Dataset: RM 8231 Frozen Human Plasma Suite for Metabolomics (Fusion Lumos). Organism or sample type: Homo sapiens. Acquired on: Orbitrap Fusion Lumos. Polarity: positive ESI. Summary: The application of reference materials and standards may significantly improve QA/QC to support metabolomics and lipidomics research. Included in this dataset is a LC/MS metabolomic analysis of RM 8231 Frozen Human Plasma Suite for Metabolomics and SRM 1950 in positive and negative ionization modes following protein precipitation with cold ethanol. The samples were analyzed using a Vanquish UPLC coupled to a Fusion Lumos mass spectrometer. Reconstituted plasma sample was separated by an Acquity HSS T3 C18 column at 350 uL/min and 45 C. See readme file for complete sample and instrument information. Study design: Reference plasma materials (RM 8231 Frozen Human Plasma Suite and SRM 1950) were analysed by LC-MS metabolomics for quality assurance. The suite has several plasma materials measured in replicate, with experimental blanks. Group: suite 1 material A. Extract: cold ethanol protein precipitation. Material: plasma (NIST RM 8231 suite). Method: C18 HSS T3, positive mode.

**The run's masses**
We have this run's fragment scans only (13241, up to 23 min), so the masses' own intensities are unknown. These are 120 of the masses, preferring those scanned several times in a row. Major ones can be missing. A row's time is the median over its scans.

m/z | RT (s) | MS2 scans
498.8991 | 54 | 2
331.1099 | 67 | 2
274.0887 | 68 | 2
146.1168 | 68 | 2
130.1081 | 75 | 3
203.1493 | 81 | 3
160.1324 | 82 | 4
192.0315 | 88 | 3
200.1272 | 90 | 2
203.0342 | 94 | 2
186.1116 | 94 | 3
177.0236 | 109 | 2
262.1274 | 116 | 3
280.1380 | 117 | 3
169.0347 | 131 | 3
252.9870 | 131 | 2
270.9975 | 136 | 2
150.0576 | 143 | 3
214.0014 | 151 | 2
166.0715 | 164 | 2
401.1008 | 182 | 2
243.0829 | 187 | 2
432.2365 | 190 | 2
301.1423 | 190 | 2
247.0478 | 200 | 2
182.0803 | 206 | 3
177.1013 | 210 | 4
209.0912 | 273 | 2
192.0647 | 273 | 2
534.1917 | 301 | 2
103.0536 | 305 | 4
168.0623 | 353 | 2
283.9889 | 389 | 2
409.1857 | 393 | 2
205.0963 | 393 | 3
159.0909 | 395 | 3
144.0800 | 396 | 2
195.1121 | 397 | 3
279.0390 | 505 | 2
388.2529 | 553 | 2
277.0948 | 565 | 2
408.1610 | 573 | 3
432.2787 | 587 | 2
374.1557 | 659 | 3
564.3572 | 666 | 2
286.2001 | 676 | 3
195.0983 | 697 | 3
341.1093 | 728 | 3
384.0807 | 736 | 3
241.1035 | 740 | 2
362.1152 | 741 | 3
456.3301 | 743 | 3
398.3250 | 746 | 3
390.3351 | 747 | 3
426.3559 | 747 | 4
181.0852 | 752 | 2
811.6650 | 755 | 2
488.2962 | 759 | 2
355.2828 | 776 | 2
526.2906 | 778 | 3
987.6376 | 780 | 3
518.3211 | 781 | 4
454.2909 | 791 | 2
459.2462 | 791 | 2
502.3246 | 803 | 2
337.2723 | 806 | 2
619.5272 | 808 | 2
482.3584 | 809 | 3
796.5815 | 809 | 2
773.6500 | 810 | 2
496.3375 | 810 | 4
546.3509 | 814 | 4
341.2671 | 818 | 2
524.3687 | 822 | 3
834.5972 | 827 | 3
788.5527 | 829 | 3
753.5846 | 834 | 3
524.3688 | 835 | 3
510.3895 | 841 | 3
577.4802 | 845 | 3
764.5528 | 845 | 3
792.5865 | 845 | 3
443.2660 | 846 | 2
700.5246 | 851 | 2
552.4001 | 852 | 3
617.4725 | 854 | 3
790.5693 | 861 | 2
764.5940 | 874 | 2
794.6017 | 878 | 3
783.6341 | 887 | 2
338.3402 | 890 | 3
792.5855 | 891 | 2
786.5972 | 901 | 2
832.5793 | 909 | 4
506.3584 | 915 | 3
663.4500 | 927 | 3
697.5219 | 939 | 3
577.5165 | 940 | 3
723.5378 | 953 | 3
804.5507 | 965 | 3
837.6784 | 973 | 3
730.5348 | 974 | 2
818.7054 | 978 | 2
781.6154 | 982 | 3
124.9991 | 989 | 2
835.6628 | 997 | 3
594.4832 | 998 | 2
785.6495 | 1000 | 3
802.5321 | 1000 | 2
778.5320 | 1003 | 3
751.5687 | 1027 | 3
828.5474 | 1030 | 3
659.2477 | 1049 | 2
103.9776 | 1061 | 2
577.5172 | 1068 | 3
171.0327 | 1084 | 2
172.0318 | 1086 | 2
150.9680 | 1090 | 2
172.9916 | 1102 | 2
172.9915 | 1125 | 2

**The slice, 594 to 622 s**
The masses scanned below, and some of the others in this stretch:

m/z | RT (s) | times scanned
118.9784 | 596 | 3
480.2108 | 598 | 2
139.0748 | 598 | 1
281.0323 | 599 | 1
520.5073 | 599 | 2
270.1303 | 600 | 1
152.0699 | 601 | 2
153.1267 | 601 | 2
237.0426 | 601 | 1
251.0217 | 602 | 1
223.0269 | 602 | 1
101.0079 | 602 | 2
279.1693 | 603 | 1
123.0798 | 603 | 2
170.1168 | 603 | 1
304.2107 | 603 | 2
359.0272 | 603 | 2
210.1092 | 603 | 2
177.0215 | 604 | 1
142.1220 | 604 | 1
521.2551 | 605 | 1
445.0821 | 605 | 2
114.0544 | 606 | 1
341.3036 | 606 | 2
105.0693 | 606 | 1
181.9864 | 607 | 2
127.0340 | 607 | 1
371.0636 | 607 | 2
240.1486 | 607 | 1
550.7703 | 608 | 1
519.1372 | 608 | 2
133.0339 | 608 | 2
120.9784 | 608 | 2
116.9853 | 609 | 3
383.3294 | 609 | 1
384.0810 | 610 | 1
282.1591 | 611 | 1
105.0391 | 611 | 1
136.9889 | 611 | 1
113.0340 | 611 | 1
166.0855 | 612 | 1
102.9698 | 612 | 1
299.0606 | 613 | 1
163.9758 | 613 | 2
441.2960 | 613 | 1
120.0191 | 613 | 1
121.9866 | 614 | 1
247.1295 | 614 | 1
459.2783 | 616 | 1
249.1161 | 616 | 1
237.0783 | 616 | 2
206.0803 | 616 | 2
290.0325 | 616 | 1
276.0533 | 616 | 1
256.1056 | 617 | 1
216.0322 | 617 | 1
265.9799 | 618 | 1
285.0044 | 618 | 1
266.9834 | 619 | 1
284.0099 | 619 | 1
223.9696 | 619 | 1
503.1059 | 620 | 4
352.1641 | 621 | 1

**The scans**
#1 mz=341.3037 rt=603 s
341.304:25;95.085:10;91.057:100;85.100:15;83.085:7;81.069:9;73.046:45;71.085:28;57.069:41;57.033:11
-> The ion is C21H41O3+. Much of the strong signal is not assigned to this ion.

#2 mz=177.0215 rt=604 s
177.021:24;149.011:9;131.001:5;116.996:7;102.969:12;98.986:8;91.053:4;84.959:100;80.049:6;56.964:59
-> Probably not a sample metabolite as such: calcium adduct ion, CaC8H9O2+.

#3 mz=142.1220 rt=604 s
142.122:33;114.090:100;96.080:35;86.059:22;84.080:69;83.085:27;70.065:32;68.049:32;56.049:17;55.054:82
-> C8H16NO+; most likely C8H15NO as [M+H]+. No structure assigned.
Fragment ions:
  55.054 C4H7+ (loss of C4H9NO)
  56.049 C3H6N+ (loss of C5H10O)
  68.049 C4H6N+ (loss of C4H10O)
  70.065 C4H8N+ (loss of C4H8O)
  83.085 C6H11+ (loss of C2H5NO)
  84.080 C5H10N+ (loss of C3H6O)
  86.059 C4H8NO+ (loss of C4H8)
  96.080 C6H10N+ (loss of C2H6O)
  114.090 C6H12NO+ (loss of C2H4)
  142.122 precursor
Candidates for C8H17NO2 [M+H-H2O]+, with the chance of each:
  Pregabalin, CC(C)CC(CN)CC(=O)O 0.11
  none of these 0.89

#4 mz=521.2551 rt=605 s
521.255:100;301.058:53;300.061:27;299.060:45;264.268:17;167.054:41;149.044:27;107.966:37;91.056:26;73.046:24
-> Unassigned.

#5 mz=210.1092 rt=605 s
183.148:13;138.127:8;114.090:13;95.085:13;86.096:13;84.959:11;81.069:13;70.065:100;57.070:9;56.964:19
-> The ion is C9H17NNaO3+. Another ion of the same compound would help confirm this.
Fragment ions:
  57.070 C4H9+
  70.065 C4H8N+
  81.069 C6H9+
  86.096 C5H12N+
  95.085 C7H11+
  114.090 C6H12NO+ (loss of C3H5NaO2)

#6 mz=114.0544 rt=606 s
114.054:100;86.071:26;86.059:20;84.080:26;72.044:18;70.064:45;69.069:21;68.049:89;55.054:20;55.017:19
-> C5H8NO2+; most likely C5H7NO2 as [M+H]+. No structure assigned.
Fragment ions:
  55.017 C3H3O+ (loss of C2H5NO)
  55.054 C4H7+ (loss of CHNO2)
  68.049 C4H6N+ (loss of CH2O2)
  70.064 C4H8N+ (loss of CO2)
  72.044 C3H6NO+ (loss of C2H2O)
  86.059 C4H8NO+ (loss of CO)
  114.054 precursor

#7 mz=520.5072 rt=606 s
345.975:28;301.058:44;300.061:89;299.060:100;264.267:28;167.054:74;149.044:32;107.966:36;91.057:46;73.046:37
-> No annotation.

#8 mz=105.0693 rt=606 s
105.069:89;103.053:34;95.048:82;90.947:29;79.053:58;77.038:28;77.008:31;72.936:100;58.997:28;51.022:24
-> Best ion formula, uncertain: C8H9+. Much of the strong signal is not assigned to this ion.

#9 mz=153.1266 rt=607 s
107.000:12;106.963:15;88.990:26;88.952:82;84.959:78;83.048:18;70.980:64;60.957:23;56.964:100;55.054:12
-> C10H17O+; most likely C10H16O as [M+H]+. No structure assigned. Much of the strong signal is not assigned to this ion.

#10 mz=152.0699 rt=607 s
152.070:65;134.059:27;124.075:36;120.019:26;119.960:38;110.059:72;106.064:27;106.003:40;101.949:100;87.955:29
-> Mass differences fit H2O to 134.059, CO to 124.075, C2H2O to 110.059, CH2O2 to 106.064. Small ions: 124.075 C7H10NO+, 110.059 C6H8NO+, 106.064 C7H8N+.

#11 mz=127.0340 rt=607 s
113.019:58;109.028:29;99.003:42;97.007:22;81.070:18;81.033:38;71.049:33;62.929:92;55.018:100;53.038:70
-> Mass differences fit C2H4 to 99.003. Small ions: 53.038 C4H5+.

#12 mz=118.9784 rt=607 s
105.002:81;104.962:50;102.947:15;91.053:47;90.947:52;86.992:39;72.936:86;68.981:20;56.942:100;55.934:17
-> Probably not a sample metabolite as such: iron adduct ion, FeC2H7O2+.

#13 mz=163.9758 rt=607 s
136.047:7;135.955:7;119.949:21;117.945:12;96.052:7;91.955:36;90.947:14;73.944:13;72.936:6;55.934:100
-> Likely inorganic or metal-containing ion.

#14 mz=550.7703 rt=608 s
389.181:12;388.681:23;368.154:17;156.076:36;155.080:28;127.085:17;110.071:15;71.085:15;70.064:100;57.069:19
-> Small ions: 156.076 C6H10N3O2+, 155.080 C7H11N2O2+, 127.085 C6H11N2O+, 110.071 C5H8N3+, 71.085 C5H11+, 70.064 C4H8N+, 57.069 C4H9+. Commonly read as 70.064 (proline immonium), though other structures fit.

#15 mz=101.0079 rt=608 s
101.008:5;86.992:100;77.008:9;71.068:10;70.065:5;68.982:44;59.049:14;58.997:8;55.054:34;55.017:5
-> Probably not a sample metabolite as such: magnesium adduct ion, MgC2H5O3+.

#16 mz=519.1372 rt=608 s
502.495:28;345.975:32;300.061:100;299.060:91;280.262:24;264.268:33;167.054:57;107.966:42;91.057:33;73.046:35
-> Likely siloxane background ion. This scan alone may not settle the call.

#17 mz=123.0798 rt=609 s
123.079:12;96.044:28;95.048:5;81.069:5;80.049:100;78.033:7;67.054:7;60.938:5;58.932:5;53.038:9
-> Best ion formula, uncertain: C8H11O+. Another ion of the same compound would help confirm this.

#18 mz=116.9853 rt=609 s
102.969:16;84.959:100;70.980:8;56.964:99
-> Likely inorganic or metal-containing ion.

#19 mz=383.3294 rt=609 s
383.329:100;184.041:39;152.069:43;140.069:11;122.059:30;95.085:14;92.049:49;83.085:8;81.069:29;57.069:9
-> Best ion formula, uncertain: C27H43O+. Much of the strong signal is not assigned to this ion.

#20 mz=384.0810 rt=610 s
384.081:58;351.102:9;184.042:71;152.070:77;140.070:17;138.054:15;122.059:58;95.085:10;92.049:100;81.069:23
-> C16H16F2N3O4S+; most likely C16H15F2N3O4S as [M+H]+. No structure assigned.
Fragment ions:
  81.069 C6H9+
  92.049 C6H6N+
  95.085 C7H11+
  122.059 C7H8NO+
  140.070 C7H10NO2+
  384.081 precursor
Candidates for C16H15F2N3O4S [M+H]+, with the chance of each:
  COc1ccnc(CSn2cnc3c2CCC2=C3OC(F)(F)O2)c1OC 0.16
  COc1ccnc(CSc2nc3cc(OC(F)F)c(O)cc3[nH]2)c1OC (in silico) 0.09
  Pantoprazole, COc1ccnc(CS(=O)c2nc3cc(OC(F)F)ccc3[nH]2)c1OC 0.04
  none of these 0.71

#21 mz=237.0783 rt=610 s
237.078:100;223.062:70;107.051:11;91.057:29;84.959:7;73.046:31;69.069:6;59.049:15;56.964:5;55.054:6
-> Likely siloxane background ion.

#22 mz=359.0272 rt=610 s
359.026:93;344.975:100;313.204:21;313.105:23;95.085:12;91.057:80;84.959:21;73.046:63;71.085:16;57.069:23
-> Small ions: 95.085 C7H11+, 71.085 C5H11+, 57.069 C4H9+.

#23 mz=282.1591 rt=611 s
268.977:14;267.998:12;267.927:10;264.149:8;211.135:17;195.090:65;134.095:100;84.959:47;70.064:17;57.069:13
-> Tentatively Mirtazapine-N-oxide, C[N+]1([O-])CCN2c3ncccc3Cc3ccccc3C2C1 (C17H19N3O, [M+H]+).
Fragment ions:
  57.069 C4H9+
  70.064 C4H8N+
  134.095 C9H12N+
  195.090 C13H11N2+ (loss of C4H9NO)
  211.135 C15H17N+•
Candidates for C17H19N3O [M+H]+, with the chance of each:
  Mirtazapine-N-oxide, C[N+]1([O-])CCN2c3ncccc3Cc3ccccc3C2C1 0.61
  none of these 0.39

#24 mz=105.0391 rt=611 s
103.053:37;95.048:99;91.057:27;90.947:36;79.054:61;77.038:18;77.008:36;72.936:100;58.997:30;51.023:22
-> Mass differences fit C2H4 to 77.008, C2H6O to 58.997.

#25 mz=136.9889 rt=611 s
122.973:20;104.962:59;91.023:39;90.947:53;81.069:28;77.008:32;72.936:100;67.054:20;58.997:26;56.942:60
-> Probably not a sample metabolite as such: iron adduct ion, FeC2H9O3+.

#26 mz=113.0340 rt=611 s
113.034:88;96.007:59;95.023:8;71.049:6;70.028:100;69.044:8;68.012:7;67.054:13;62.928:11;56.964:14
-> Tentatively Uracil, O=c1cc[nH]c(=O)[nH]1 (C4H4N2O2, [M+H]+).
Fragment ions:
  68.012 C3H2NO+ (loss of CH3NO)
  69.044 C3H5N2+ (loss of CO2)
  70.028 C3H4NO+ (loss of HNCO)
  95.023 C4H3N2O+ (loss of H2O)
  96.007 C4H2NO2+ (loss of NH3)
  113.034 precursor
Candidates for C4H4N2O2 [M+H]+, with the chance of each:
  Uracil, O=c1cc[nH]c(=O)[nH]1 0.60
  none of these 0.40

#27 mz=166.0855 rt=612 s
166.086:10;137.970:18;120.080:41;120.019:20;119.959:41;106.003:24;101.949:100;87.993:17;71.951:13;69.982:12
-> The ion is C9H12NO2+. Much of the strong signal is not assigned to this ion.

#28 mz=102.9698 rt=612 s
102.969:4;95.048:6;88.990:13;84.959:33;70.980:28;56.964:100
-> Probably not a sample metabolite as such: calcium adduct ion, CaCH3O3+.

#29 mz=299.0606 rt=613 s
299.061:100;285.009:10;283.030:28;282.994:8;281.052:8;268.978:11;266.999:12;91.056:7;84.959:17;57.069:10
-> Small ions: 57.069 C4H9+.

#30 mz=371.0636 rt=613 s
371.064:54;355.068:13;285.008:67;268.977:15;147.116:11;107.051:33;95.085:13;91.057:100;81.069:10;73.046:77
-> Likely siloxane background ion.

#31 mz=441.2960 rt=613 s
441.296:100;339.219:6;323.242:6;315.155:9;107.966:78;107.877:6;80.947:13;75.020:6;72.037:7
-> Best ion formula, uncertain: C26H42NaO4+.

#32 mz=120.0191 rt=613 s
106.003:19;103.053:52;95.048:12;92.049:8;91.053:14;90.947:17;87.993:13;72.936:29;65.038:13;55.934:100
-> Mass differences fit CH4O to 87.993. Small ions: 65.038 C5H5+.

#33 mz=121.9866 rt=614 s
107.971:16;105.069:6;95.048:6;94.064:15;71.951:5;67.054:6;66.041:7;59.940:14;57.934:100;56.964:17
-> No annotation.

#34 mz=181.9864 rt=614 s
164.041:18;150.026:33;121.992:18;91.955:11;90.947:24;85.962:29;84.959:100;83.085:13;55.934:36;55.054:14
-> No annotation.

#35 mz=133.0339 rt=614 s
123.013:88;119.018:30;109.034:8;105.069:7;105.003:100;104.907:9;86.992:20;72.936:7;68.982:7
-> Probably not a sample metabolite as such: magnesium adduct ion, MgC3H9O4+.

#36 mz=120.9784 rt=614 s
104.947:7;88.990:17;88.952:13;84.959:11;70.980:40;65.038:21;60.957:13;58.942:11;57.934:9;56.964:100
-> Likely inorganic or metal-containing ion. This scan alone may not settle the call.

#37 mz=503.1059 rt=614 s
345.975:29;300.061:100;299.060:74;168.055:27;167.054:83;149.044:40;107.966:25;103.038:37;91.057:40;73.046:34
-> Likely siloxane background ion.

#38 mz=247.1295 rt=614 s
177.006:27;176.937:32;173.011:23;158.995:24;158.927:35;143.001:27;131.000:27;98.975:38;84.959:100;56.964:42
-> Unassigned.

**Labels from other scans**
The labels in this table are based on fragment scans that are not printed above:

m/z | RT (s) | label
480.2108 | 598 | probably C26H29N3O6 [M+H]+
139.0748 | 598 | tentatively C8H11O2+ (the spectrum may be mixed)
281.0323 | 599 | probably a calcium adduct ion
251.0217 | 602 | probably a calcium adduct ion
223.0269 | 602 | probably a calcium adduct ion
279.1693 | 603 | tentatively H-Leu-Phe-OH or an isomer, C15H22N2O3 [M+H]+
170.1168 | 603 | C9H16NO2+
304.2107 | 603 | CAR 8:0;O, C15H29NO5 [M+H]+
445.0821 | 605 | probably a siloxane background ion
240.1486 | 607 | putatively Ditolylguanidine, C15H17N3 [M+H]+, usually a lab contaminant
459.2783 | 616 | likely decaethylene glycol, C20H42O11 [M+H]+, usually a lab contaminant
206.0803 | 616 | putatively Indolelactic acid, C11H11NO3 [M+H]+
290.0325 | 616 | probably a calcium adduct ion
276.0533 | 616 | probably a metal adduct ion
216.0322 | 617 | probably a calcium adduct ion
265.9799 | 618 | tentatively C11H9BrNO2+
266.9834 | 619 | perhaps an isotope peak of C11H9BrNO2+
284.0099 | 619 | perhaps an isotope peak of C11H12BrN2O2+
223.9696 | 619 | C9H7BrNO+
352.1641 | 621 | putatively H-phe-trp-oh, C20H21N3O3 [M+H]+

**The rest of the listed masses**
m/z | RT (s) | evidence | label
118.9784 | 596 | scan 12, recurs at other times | probably an iron adduct ion (perhaps background, or a peak's tail)
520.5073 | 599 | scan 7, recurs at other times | not assigned (perhaps background, or a peak's tail)
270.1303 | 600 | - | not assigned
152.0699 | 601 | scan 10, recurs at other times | not assigned (perhaps background, or a peak's tail)
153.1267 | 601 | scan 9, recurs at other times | probably C10H16O [M+H]+ (the spectrum may be mixed) (perhaps background, or a peak's tail)
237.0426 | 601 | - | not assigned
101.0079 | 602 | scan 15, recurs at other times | probably a magnesium adduct ion (perhaps background, or a peak's tail)
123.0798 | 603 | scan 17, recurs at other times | tentatively C8H11O+ (perhaps background, or a peak's tail)
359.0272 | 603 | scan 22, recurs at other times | not assigned (perhaps background, or a peak's tail)
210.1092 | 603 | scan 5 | probably C9H17NNaO3+
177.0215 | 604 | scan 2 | probably a calcium adduct ion
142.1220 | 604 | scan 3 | probably C8H15NO [M+H]+
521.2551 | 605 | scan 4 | not assigned
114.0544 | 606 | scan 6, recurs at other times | probably C5H7NO2 [M+H]+ (perhaps background, or a peak's tail)
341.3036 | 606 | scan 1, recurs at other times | probably C21H41O3+ (the spectrum may be mixed) (perhaps background, or a peak's tail)
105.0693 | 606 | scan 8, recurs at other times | tentatively C8H9+ (the spectrum may be mixed) (perhaps background, or a peak's tail)
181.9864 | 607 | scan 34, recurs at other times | not assigned (perhaps background, or a peak's tail)
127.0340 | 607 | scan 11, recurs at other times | not assigned (perhaps background, or a peak's tail)
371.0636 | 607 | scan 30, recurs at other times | probably a siloxane background ion (perhaps background, or a peak's tail)
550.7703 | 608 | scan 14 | not assigned
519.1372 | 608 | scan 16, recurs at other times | probably a siloxane background ion (perhaps background, or a peak's tail)
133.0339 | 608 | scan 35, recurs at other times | probably a magnesium adduct ion (perhaps background, or a peak's tail)
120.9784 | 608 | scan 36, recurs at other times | probably an inorganic or metal-containing ion (perhaps background, or a peak's tail)
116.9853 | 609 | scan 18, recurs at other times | probably an inorganic or metal-containing ion (perhaps background, or a peak's tail)
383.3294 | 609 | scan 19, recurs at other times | tentatively C27H43O+ (the spectrum may be mixed) (perhaps background, or a peak's tail)
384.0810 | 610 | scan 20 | probably C16H15F2N3O4S [M+H]+
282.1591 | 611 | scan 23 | tentatively Mirtazapine-N-oxide, C17H19N3O [M+H]+
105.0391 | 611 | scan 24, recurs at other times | not assigned (perhaps background, or a peak's tail)
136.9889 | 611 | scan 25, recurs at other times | probably an iron adduct ion (perhaps background, or a peak's tail)
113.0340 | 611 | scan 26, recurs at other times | tentatively Uracil, C4H4N2O2 [M+H]+ (perhaps background, or a peak's tail)
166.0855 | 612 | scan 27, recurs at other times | probably C9H12NO2+ (the spectrum may be mixed) (perhaps background, or a peak's tail)
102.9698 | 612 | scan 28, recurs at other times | probably a calcium adduct ion (perhaps background, or a peak's tail)
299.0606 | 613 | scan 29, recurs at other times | not assigned (perhaps background, or a peak's tail)
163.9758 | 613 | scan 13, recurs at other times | probably an inorganic or metal-containing ion (perhaps background, or a peak's tail)
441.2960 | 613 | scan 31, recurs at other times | tentatively C26H42NaO4+ (perhaps background, or a peak's tail)
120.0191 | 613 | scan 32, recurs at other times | not assigned (perhaps background, or a peak's tail)
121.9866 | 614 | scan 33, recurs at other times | not assigned (perhaps background, or a peak's tail)
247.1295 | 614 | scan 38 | not assigned
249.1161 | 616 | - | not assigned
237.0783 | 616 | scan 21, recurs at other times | probably a siloxane background ion (perhaps background, or a peak's tail)
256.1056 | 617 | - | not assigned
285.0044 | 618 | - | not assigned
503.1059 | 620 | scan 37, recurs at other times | probably a siloxane background ion (perhaps background, or a peak's tail)